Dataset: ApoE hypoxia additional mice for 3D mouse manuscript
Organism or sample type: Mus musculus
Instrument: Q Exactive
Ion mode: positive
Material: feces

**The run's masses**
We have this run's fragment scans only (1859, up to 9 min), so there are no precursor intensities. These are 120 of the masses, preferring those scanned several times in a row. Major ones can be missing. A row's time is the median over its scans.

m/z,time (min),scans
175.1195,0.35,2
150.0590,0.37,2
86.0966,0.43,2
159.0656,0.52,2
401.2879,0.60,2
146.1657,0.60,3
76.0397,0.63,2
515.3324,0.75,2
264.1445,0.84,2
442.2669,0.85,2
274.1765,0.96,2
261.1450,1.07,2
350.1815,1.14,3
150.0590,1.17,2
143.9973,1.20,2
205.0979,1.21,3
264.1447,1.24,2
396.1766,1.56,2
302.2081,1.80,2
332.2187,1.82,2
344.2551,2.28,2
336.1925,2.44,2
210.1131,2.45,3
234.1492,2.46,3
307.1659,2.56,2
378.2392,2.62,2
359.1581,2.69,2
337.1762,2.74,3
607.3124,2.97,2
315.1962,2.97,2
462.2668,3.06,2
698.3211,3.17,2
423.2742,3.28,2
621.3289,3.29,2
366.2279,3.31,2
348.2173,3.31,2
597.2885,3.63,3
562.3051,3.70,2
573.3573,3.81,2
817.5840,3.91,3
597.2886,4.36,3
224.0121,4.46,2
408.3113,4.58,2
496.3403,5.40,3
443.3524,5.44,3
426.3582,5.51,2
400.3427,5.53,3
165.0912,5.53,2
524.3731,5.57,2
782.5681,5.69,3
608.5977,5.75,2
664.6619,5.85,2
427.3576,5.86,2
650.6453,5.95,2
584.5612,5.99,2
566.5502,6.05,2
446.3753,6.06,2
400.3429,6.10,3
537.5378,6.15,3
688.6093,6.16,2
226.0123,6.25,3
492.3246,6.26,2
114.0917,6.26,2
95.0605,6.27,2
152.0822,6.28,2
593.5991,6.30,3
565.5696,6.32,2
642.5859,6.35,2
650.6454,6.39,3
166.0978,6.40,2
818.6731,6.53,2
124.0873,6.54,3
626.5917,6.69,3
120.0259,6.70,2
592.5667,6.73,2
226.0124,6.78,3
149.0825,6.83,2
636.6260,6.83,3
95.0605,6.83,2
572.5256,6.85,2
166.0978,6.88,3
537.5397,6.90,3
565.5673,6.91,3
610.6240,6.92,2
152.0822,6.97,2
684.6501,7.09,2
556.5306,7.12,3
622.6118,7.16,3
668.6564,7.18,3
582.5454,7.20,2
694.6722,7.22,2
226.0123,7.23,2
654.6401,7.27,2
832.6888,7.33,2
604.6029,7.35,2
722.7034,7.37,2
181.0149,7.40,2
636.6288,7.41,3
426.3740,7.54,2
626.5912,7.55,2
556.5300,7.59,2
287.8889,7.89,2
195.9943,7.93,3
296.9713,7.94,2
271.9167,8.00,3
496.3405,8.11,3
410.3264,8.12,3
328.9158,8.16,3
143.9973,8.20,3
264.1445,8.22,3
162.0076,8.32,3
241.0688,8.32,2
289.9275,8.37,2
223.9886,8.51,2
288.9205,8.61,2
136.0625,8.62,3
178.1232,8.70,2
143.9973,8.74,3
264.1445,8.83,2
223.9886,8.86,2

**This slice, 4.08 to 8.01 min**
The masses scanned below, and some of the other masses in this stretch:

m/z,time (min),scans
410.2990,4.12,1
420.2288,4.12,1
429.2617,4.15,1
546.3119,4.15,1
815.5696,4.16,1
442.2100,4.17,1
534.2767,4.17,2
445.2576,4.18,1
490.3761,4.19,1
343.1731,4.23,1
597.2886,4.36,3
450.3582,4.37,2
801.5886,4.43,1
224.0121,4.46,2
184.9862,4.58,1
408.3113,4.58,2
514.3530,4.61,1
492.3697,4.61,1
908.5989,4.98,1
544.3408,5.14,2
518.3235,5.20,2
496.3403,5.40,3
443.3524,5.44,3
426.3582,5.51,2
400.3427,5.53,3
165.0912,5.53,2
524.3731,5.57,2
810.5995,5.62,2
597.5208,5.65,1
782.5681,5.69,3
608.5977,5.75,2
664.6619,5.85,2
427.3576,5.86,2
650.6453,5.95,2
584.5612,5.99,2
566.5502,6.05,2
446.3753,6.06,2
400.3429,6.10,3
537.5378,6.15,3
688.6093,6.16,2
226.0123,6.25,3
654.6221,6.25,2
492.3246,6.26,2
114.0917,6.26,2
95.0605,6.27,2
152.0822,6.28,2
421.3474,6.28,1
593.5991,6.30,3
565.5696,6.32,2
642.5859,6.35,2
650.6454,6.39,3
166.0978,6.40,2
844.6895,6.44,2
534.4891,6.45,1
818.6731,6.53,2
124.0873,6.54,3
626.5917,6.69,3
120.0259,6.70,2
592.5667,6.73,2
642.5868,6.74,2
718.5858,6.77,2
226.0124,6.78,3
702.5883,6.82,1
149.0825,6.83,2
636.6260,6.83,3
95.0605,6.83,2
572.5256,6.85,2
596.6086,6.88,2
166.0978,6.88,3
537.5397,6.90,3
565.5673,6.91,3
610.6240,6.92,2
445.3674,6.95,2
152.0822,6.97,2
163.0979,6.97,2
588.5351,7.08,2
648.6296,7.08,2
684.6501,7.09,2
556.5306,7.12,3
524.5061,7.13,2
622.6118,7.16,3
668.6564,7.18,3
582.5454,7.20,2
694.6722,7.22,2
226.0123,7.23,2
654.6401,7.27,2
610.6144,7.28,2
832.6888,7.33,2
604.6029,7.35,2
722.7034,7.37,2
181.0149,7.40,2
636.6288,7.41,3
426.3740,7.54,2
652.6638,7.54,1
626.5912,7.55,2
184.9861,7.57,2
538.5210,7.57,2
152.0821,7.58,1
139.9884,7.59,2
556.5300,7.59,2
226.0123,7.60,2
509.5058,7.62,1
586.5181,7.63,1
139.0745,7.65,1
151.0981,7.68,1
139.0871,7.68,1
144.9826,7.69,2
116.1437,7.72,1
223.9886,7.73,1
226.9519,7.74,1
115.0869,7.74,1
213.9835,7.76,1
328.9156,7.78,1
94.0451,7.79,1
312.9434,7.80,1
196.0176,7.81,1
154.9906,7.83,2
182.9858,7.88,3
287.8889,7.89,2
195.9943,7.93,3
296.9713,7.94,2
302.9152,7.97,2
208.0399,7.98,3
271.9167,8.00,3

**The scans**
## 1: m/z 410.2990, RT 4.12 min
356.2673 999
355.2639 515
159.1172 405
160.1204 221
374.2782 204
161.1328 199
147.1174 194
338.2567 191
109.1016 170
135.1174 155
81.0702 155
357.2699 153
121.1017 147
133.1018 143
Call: The ion is C24H41O5+. Class: Steroids and steroid derivatives. The selected precursor is its M+1 isotope peak.

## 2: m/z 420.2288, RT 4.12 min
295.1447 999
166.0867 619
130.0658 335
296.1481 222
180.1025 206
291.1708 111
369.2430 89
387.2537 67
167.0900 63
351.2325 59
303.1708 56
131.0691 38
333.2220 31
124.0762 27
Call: Best ion formula, uncertain: C25H30N3O3+.
Peak assignments:
- 130.0658 C9H8N+
- 166.0867 C9H12NO2+
- 180.1025 C10H14NO2+
- 291.1708 C16H23N2O3+ (loss of C9H7N)
- 295.1447 C18H19N2O2+ (loss of C7H11NO)
- 303.1708 C17H23N2O3+ (loss of C8H7N)

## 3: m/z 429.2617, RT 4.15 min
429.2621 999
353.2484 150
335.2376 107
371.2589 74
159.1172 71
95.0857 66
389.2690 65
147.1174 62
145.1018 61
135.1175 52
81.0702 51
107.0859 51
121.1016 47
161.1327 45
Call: Tentatively CC(CCC(=O)O)C1CCC2C3C(=O)C(O)C4CC(O)CCC4(C)C3CCC12C or a related isomer (C24H38O5, [M+Na]+). Class: Steroids and steroid derivatives.
Peak assignments:
- 81.0702 C6H9+
- 95.0857 C7H11+
- 107.0859 C8H11+
- 121.1016 C9H13+
- 135.1175 C10H15+
- 145.1018 C11H13+
- 147.1174 C11H15+
- 159.1172 C12H15+
- 161.1327 C12H17+
- 335.2376 C24H31O+
- 353.2484 C24H33O2+
- 371.2589 C24H35O3+
- 389.2690 C24H37O4+ (loss of HNaO)
- 429.2621 C24H38NaO5+ precursor

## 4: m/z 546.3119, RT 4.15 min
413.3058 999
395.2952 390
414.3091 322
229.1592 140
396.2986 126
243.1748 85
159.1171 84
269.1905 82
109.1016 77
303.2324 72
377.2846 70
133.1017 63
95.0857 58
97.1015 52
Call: Best ion formula, uncertain: C27H48NO8S+.

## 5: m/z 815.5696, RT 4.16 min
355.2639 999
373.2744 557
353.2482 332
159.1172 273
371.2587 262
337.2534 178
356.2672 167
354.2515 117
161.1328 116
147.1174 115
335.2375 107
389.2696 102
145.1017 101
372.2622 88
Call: Small ions: 161.1328 C12H17+, 159.1172 C12H15+, 147.1174 C11H15+, 145.1017 C11H13+.

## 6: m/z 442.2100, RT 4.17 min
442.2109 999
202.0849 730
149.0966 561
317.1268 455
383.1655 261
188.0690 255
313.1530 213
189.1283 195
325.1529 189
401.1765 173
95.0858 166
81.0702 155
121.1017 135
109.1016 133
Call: C25H29N3NaO3+; most likely C25H29N3O3 as [M+Na]+. No structure assigned. A better scan would help confirm this.
Peak assignments:
- 81.0702 C6H9+
- 95.0858 C7H11+
- 109.1016 C8H13+
- 121.1017 C9H13+
- 149.0966 C10H13O+
- 188.0690 C9H11NNaO2+
- 189.1283 C13H17O+
- 202.0849 C10H13NNaO2+
- 313.1530 C16H22N2NaO3+ (loss of C9H7N)
- 317.1268 C18H18N2NaO2+ (loss of C7H11NO)
- 325.1529 C17H22N2NaO3+ (loss of C8H7N)
- 442.2109 C25H29N3NaO3+ precursor

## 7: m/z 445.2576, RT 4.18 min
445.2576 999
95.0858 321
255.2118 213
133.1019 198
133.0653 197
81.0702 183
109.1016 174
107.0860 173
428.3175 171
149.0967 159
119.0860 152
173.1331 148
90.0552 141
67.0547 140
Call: Best ion formula, uncertain: C26H37O6+. A better scan would help confirm this.
Peak assignments:
- 67.0547 C5H7+
- 81.0702 C6H9+
- 95.0858 C7H11+
- 107.0860 C8H11+
- 109.1016 C8H13+
- 119.0860 C9H11+
- 133.0653 C9H9O+
- 133.1019 C10H13+
- 149.0967 C10H13O+
- 173.1331 C13H17+
- 255.2118 C19H27+ (loss of C7H10O6)
- 445.2576 C26H37O6+ precursor
Structure candidates for C26H36O6 [M+H]+, most likely first:
- COC1=C(C)C(=O)OC1=CC(C)CCCC(C)=CCCC(C)=CCCC1=CC(O)OC1=O: 11%
- COC1=C(C)C(=O)OC1=CC(C)CCCC(C)=CCCC(C)=CCCC1=CC(=O)OC1O: 6%
- other: 83%

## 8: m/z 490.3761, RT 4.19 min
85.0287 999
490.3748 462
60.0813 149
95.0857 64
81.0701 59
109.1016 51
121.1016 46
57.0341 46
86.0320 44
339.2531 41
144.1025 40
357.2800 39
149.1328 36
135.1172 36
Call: Ranked ion formulas (unconfirmed): C26H52NO7+, score 0.15. Small ions: 109.1016 C8H13+, 95.0857 C7H11+, 85.0287 C4H5O2+, 81.0701 C6H9+, 60.0813 C3H10N+. Commonly read as 85.0287 (the acylcarnitine marker), though other structures fit.

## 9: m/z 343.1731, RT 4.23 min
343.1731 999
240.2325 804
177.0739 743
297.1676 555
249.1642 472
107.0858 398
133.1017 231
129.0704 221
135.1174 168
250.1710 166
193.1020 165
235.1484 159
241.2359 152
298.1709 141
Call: Best ion formula, uncertain: C21H27O2S+.
Peak assignments:
- 107.0858 C8H11+
- 129.0704 C10H9+
- 133.1017 C10H13+
- 135.1174 C10H15+
- 177.0739 C11H13S+ (loss of C10H14O2)
- 193.1020 C15H13+ (loss of C6H14O2S)
- 235.1484 C18H19+ (loss of C3H8O2S)
- 249.1642 C19H21+ (loss of C2H6O2S)
- 297.1676 C20H25S+ (loss of CH2O2)
- 343.1731 C21H27O2S+ precursor

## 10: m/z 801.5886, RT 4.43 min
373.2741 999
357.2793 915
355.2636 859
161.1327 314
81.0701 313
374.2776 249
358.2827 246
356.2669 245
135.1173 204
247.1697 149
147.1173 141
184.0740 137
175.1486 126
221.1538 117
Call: Small ions: 161.1327 C12H17+, 147.1173 C11H15+, 135.1173 C10H15+, 81.0701 C6H9+.

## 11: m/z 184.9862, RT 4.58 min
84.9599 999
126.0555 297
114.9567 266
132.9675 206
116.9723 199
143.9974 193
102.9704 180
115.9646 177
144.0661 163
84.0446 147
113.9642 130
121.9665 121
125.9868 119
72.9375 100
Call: Unknown.

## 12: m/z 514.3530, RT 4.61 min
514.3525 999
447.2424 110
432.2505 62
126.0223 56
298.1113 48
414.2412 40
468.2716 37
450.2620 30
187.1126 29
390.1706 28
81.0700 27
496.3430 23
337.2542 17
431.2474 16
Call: Neutral losses: H2O to 496.3430. Small ions: 81.0700 C6H9+.

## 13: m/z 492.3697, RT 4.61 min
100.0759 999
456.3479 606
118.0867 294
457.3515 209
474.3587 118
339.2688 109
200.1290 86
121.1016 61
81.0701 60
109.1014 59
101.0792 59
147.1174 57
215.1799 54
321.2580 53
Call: Likely Val-DCA, CC(C)C(NC(=O)CCC(C)C1CCC2C3CCC4CC(O)CCC4(C)C3CC(O)C12C)C(=O)O or a close isomer (C29H49NO5, [M+H]+).
Peak assignments:
- 81.0701 C6H9+
- 100.0759 C5H10NO+
- 109.1014 C8H13+
- 118.0867 C5H12NO2+
- 121.1016 C9H13+
- 147.1174 C11H15+
- 200.1290 C10H18NO3+
- 215.1799 C16H23+
- 456.3479 C29H46NO3+ (loss of 2 H2O)
- 474.3587 C29H48NO4+ (loss of H2O)

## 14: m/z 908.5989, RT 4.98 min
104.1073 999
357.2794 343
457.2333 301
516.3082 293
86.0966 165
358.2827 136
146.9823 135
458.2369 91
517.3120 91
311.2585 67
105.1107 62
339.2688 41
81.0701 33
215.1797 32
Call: Small ions: 104.1073 C5H14NO+, 86.0966 C5H12N+. Commonly read as 104.1073 (choline), though other structures fit.

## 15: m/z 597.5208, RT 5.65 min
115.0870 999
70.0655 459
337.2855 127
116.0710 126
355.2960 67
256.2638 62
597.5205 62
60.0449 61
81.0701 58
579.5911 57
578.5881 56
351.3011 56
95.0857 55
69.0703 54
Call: C35H69N2O5+; most likely C35H68N2O5 as [M+H]+. No structure assigned.
Peak assignments:
- 60.0449 C2H6NO+
- 69.0703 C5H9+
- 70.0655 C4H8N+
- 81.0701 C6H9+
- 95.0857 C7H11+
- 115.0870 C5H11N2O+
- 116.0710 C5H10NO2+
- 256.2638 C16H34NO+
- 337.2855 C20H37N2O2+
- 351.3011 C21H39N2O2+
- 355.2960 C20H39N2O3+
- 597.5205 C35H69N2O5+ precursor
Structure candidates for C35H68N2O5 [M+H]+, most likely first:
- CCCCCCCCCCCCC(CC(=O)NC(CCCN)C(=O)O)OC(=O)CCCCCCCCCCCC(C)C (in silico): 10%
- CC(C)CCCCCCCCCCCC(=O)OC(CCCCCCCCCC(C)C)CC(=O)NC(CCCN)C(=O)O (in silico): 5%
- CCCCCCCCCCCCCCC(=O)OC(CCCCCCC)CCCCCCC(=O)NC(CCCN)C(=O)O: 3%
- 5-amino-2-(9-undecanoyloxynonadecanoylamino)pentanoic acid, CCCCCCCCCCC(=O)OC(CCCCCCCCCC)CCCCCCCC(=O)NC(CCCN)C(=O)O: 3%
- other: 79%

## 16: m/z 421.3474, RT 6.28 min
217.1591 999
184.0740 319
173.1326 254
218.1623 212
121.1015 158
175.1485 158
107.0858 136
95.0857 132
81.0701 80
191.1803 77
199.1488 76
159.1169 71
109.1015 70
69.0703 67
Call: Small ions: 173.1326 C13H17+, 159.1169 C12H15+, 121.1015 C9H13+, 109.1015 C8H13+, 107.0858 C8H11+, 95.0857 C7H11+, 81.0701 C6H9+, 69.0703 C5H9+.

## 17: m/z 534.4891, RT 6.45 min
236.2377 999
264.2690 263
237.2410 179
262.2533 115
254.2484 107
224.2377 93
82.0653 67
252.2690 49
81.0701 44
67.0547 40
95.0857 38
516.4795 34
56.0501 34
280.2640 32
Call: A weak lead: Cer 34:3;O2, C34H63NO3, [M+H]+.
Peak assignments:
- 81.0701 C6H9+
- 82.0653 C5H8N+
- 224.2377 C15H30N+
- 236.2377 C16H30N+
- 252.2690 C17H34N+
- 254.2484 C16H32NO+
- 262.2533 C18H32N+
- 264.2690 C18H34N+

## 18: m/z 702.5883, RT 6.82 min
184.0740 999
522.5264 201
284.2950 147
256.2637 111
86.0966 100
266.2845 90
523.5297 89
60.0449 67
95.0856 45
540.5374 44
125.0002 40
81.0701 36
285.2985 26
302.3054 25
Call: Neutral losses: C6H12O6 to 522.5264. Small ions: 86.0966 C5H12N+, 60.0449 C2H6NO+.

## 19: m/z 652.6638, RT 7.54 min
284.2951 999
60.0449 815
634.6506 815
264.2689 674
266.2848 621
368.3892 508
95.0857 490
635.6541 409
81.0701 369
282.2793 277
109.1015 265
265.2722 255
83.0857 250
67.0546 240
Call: [M+H]+ of Cer 42:0;O2, C42H85NO3.
Peak assignments:
- 60.0449 C2H6NO+
- 67.0546 C5H7+
- 81.0701 C6H9+
- 83.0857 C6H11+
- 95.0857 C7H11+
- 109.1015 C8H13+
- 264.2689 C18H34N+
- 266.2848 C18H36N+
- 282.2793 C18H36NO+
- 284.2951 C18H38NO+
- 368.3892 C24H50NO+
- 634.6506 C42H84NO2+ (loss of H2O)

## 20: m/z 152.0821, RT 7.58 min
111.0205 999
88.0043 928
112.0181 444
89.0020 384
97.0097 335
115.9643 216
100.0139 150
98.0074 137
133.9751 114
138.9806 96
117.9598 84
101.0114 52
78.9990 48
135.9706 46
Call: The ion is C7H10N3O+. A better scan would help confirm this. Much of the strong signal is not assigned to this ion.

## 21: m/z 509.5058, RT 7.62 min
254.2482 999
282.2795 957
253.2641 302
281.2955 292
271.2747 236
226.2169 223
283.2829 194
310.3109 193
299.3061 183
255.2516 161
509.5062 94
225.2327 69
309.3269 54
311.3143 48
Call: Likely N-[2-(tetradecanoylamino)ethyl]hexadecanamide, CCCCCCCCCCCCCCCC(=O)NCCNC(=O)CCCCCCCCCCCCC or a close isomer (C32H64N2O2, [M+H]+).
Peak assignments:
- 225.2327 C14H29N2+
- 226.2169 C14H28NO+
- 253.2641 C16H33N2+
- 254.2482 C16H32NO+
- 271.2747 C16H35N2O+
- 281.2955 C18H37N2+
- 282.2795 C18H36NO+
- 299.3061 C18H39N2O+
- 309.3269 C20H41N2+
- 310.3109 C20H40NO+ (loss of C12H25NO)
- 509.5062 C32H65N2O2+ precursor

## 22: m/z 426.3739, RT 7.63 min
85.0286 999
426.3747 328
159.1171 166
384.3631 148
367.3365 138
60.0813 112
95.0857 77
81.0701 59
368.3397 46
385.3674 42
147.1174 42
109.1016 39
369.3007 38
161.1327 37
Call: The ion is C29H48NO+. This ion alone may not settle the call. Much of the strong signal is not assigned to this ion.

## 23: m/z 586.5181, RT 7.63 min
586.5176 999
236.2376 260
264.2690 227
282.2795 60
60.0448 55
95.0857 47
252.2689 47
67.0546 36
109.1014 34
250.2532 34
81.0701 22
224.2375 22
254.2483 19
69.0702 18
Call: A weak lead: Cer 36:2;O2, C36H69NO3, [M+Na]+.
Peak assignments:
- 60.0448 C2H6NO+
- 67.0546 C5H7+
- 69.0702 C5H9+
- 81.0701 C6H9+
- 95.0857 C7H11+
- 109.1014 C8H13+
- 224.2375 C15H30N+
- 236.2376 C16H30N+
- 250.2532 C17H32N+
- 252.2689 C17H34N+
- 254.2483 C16H32NO+
- 264.2690 C18H34N+
- 282.2795 C18H36NO+
- 586.5176 C36H69NNaO3+ precursor

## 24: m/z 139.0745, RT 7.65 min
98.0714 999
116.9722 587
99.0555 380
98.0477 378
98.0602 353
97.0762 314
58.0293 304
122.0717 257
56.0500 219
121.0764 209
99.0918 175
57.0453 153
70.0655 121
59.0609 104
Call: Small ions: 122.0717 C6H8N3+, 99.0555 C4H7N2O+, 98.0714 C4H8N3+, 98.0602 C5H8NO+, 97.0762 C5H9N2+, 70.0655 C4H8N+, 59.0609 C2H7N2+.

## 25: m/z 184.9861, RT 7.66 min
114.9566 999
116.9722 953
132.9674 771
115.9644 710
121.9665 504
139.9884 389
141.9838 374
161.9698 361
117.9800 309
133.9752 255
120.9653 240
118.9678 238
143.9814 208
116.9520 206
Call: Reads as inorganic or metal-containing ion.

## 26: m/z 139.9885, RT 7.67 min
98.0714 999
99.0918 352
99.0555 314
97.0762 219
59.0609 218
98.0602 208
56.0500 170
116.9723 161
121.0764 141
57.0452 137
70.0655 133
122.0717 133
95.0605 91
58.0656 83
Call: Reads as inorganic or metal-containing ion. A better scan would help confirm this.

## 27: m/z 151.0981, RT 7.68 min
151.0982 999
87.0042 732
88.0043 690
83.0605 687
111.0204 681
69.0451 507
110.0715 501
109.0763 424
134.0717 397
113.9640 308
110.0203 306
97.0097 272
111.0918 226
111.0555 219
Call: Best ion formula, uncertain: C7H11N4+.

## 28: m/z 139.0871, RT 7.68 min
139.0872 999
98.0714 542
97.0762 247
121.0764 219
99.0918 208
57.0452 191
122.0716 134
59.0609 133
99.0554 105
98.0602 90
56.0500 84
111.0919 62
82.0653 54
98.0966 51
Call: C7H11N2O+; most likely C7H10N2O as [M+H]+. No structure assigned.
Peak assignments:
- 56.0500 C3H6N+ (loss of C4H5NO)
- 57.0452 C2H5N2+ (loss of C5H6O)
- 59.0609 C2H7N2+ (loss of C5H4O)
- 82.0653 C5H8N+ (loss of C2H3NO)
- 97.0762 C5H9N2+ (loss of C2H2O)
- 98.0602 C5H8NO+ (loss of C2H3N)
- 99.0554 C4H7N2O+ (loss of C3H4)
- 111.0919 C6H11N2+ (loss of CO)
- 121.0764 C7H9N2+ (loss of H2O)
- 139.0872 C7H11N2O+ precursor

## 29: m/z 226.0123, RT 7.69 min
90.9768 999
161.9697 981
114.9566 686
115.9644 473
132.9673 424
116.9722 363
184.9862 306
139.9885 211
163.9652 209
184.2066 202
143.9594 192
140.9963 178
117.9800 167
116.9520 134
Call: Reads as inorganic or metal-containing ion.

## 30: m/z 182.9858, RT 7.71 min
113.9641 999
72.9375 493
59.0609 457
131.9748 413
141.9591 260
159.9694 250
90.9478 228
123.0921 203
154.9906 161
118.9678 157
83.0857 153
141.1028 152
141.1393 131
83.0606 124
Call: Reads as inorganic or metal-containing ion. A better scan would help confirm this.

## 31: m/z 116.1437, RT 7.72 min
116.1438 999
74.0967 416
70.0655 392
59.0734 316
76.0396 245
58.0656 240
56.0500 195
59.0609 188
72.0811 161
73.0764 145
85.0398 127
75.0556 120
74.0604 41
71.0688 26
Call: Best ion formula, uncertain: C7H18N+.

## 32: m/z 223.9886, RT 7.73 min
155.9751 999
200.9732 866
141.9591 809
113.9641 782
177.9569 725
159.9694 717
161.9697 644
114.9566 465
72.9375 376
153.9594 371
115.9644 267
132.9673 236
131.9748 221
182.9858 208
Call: Reads as inorganic or metal-containing ion.

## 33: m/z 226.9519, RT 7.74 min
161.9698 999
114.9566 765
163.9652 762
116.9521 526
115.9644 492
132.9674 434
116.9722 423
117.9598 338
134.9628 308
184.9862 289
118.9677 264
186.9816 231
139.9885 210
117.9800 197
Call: Reads as salt cluster ion.

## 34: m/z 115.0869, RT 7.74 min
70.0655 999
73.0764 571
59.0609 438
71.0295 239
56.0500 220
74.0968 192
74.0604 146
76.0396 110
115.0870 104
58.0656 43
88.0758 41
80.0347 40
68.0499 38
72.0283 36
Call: C5H11N2O+; most likely C5H10N2O as [M+H]+. No structure assigned.
Peak assignments:
- 56.0500 C3H6N+ (loss of C2H5NO)
- 58.0656 C3H8N+ (loss of C2H3NO)
- 59.0609 C2H7N2+ (loss of C3H4O)
- 70.0655 C4H8N+ (loss of CH3NO)
- 73.0764 C3H9N2+ (loss of C2H2O)
- 74.0604 C3H8NO+ (loss of C2H3N)
- 88.0758 C4H10NO+ (loss of HCN)
- 115.0870 C5H11N2O+ precursor

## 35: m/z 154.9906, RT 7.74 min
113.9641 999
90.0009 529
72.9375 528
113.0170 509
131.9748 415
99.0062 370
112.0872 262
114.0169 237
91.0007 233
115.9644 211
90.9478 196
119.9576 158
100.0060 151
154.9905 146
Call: Reads as iron adduct ion (FeC4H7N2O+).

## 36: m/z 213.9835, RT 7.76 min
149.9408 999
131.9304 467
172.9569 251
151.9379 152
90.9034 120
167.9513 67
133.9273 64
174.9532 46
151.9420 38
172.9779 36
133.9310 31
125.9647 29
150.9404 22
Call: Reads as inorganic or metal-containing ion.

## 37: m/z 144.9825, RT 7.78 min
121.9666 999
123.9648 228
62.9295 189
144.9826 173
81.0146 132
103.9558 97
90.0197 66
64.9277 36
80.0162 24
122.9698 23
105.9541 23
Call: Reads as inorganic or metal-containing ion.

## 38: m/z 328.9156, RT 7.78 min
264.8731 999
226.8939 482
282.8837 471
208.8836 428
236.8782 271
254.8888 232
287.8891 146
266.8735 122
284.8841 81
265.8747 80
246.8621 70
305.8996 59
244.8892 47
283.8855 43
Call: Reads as inorganic or metal-containing ion.

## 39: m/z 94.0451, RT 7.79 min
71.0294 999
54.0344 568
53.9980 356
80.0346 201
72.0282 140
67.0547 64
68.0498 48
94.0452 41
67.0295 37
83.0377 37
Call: No confident match or formula.

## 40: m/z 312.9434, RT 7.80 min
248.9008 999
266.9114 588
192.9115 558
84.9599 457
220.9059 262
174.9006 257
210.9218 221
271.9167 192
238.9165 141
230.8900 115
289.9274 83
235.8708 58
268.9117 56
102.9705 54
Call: Reads as inorganic or metal-containing ion.

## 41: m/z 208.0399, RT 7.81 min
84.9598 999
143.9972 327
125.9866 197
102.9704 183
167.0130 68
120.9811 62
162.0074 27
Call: Reads as calcium adduct ion (CaC7H10N3O2+).

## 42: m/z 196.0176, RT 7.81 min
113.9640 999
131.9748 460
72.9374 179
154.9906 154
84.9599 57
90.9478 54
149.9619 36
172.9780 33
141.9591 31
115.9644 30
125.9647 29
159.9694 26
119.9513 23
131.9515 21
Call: Reads as inorganic or metal-containing ion.

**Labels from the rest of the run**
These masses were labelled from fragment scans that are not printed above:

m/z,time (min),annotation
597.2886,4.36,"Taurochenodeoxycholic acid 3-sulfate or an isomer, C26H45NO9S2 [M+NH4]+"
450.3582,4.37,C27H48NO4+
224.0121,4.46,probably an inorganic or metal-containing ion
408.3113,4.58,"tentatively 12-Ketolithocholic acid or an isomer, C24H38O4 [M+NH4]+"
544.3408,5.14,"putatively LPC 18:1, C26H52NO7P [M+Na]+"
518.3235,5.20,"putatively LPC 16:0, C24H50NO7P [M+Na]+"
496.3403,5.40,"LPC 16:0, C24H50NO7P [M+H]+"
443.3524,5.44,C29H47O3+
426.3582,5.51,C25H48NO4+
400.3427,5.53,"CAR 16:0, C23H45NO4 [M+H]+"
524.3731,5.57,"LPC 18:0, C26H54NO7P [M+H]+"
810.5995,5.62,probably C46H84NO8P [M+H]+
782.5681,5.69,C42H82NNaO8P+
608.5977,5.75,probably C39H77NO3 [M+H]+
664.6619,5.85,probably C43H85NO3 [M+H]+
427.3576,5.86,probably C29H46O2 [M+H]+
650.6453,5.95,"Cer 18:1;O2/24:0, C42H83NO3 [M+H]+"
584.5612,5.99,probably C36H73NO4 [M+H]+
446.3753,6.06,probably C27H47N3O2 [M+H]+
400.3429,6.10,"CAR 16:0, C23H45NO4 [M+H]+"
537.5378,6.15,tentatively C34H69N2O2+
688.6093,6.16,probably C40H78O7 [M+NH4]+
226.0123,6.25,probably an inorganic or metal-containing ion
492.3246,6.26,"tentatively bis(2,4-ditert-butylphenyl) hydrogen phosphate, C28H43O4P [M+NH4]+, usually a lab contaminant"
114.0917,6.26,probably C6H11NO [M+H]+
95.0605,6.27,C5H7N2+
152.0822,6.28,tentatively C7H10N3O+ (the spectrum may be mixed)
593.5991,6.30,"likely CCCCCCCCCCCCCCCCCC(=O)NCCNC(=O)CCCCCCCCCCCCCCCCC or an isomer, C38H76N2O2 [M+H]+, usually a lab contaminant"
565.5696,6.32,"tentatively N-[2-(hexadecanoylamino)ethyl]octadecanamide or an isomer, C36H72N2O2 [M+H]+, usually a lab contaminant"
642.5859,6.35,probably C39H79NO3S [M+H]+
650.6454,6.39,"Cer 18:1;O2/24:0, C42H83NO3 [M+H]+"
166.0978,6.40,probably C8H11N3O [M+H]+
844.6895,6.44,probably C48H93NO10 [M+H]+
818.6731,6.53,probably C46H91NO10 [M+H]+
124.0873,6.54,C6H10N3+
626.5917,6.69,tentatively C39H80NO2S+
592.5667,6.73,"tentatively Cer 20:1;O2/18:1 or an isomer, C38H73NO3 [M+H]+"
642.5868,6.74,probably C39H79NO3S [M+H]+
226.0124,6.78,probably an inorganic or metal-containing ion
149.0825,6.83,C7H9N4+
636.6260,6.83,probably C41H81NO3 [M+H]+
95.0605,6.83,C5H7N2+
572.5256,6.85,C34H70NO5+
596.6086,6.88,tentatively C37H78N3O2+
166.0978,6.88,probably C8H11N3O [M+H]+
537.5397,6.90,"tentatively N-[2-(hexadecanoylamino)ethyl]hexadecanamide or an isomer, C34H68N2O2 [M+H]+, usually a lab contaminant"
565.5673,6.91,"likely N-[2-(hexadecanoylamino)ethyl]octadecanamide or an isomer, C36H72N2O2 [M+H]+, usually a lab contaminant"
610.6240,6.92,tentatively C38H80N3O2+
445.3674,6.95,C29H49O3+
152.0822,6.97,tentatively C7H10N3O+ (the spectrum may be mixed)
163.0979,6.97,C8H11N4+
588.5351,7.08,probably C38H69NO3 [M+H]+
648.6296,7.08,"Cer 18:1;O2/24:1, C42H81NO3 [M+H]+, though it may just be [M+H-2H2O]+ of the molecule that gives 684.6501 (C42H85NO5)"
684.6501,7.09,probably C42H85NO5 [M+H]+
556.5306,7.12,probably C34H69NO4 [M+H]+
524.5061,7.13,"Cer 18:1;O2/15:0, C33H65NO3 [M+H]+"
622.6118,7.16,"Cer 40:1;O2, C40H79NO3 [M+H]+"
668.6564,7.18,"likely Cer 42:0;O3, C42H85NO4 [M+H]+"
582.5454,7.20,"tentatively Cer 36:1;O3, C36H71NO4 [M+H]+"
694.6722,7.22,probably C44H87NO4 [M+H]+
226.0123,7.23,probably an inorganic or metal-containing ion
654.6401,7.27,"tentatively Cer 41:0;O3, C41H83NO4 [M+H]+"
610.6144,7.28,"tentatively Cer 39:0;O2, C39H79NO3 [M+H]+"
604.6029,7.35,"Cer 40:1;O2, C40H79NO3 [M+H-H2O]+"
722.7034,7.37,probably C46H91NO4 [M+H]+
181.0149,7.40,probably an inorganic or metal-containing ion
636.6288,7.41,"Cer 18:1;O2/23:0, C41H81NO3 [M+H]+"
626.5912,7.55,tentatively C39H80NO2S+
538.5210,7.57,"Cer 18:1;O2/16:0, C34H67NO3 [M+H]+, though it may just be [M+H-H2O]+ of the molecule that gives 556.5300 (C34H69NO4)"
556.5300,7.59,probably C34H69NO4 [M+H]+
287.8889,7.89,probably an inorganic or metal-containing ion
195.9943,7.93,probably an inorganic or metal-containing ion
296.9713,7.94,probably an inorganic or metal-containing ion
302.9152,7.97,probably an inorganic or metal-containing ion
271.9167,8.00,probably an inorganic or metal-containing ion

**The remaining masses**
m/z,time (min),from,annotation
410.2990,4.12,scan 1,perhaps an isotope peak of C24H41O5+
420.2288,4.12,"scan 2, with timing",probably [M+H]+ of the molecule that gives 442.2100 (C25H29N3O3)
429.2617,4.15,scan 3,"tentatively CC(CCC(=O)O)C1CCC2C3C(=O)C(O)C4CC(O)CCC4(C)C3CCC12C or an isomer, C24H38O5 [M+Na]+"
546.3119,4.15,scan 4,tentatively C27H48NO8S+
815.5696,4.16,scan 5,unknown
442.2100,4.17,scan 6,probably C25H29N3O3 [M+Na]+
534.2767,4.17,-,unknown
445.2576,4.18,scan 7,tentatively C26H37O6+
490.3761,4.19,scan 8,unknown
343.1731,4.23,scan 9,tentatively C21H27O2S+
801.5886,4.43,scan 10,unknown
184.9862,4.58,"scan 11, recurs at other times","unknown (perhaps background, or a peak's tail)"
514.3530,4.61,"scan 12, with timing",probably [M+Na]+ of the molecule that gives 492.3697 (likely Val-DCA or an isomer)
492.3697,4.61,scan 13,"likely Val-DCA or an isomer, C29H49NO5 [M+H]+"
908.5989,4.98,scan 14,unknown
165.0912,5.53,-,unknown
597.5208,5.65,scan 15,probably C35H68N2O5 [M+H]+
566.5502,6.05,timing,probably [M+H-H2O]+ of the molecule that gives 584.5612 (C36H73NO4)
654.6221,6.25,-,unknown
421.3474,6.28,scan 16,unknown
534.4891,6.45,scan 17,"tentatively Cer 34:3;O2, C34H63NO3 [M+H]+"
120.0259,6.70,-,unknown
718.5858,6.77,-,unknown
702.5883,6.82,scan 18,unknown
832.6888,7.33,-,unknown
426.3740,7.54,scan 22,probably C29H48NO+ (the spectrum may be mixed)
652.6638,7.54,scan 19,"Cer 42:0;O2, C42H85NO3 [M+H]+"
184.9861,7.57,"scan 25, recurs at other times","probably an inorganic or metal-containing ion (perhaps background, or a peak's tail)"
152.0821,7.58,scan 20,probably C7H10N3O+ (the spectrum may be mixed)
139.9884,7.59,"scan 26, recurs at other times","probably an inorganic or metal-containing ion (perhaps background, or a peak's tail)"
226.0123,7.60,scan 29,probably an inorganic or metal-containing ion
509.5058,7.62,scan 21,"likely N-[2-(tetradecanoylamino)ethyl]hexadecanamide or an isomer, C32H64N2O2 [M+H]+, usually a lab contaminant"
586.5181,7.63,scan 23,"tentatively Cer 36:2;O2, C36H69NO3 [M+Na]+"
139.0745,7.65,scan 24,unknown
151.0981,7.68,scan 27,tentatively C7H11N4+
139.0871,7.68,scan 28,probably C7H10N2O [M+H]+
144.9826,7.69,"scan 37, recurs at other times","probably an inorganic or metal-containing ion (perhaps background, or a peak's tail)"
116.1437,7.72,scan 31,tentatively C7H18N+
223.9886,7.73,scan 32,probably an inorganic or metal-containing ion
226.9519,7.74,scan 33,probably a salt cluster ion
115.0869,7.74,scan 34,probably C5H10N2O [M+H]+
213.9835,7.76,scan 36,probably an inorganic or metal-containing ion
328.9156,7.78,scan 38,probably an inorganic or metal-containing ion
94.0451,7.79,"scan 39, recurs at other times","unknown (perhaps background, or a peak's tail)"
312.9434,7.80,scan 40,probably an inorganic or metal-containing ion
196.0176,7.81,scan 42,probably an inorganic or metal-containing ion
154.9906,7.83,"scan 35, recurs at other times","probably an iron adduct ion (perhaps background, or a peak's tail)"
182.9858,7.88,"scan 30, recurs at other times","probably an inorganic or metal-containing ion (perhaps background, or a peak's tail)"
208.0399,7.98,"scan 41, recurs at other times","probably a calcium adduct ion (perhaps background, or a peak's tail)"

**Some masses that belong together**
- At 4.17 min, 2 masses probably come from one molecule, C25H29N3O3: 442.2100 [M+Na]+ and 420.2288 [M+H]+.
- At 4.61 min, 2 masses probably come from one molecule, likely Val-DCA or an isomer (C29H49NO5): 492.3697 [M+H]+ and 514.3530 [M+Na]+.
- At 5.99 min, 2 masses probably come from one molecule, C36H73NO4: 584.5612 [M+H]+ and 566.5502 [M+H-H2O]+.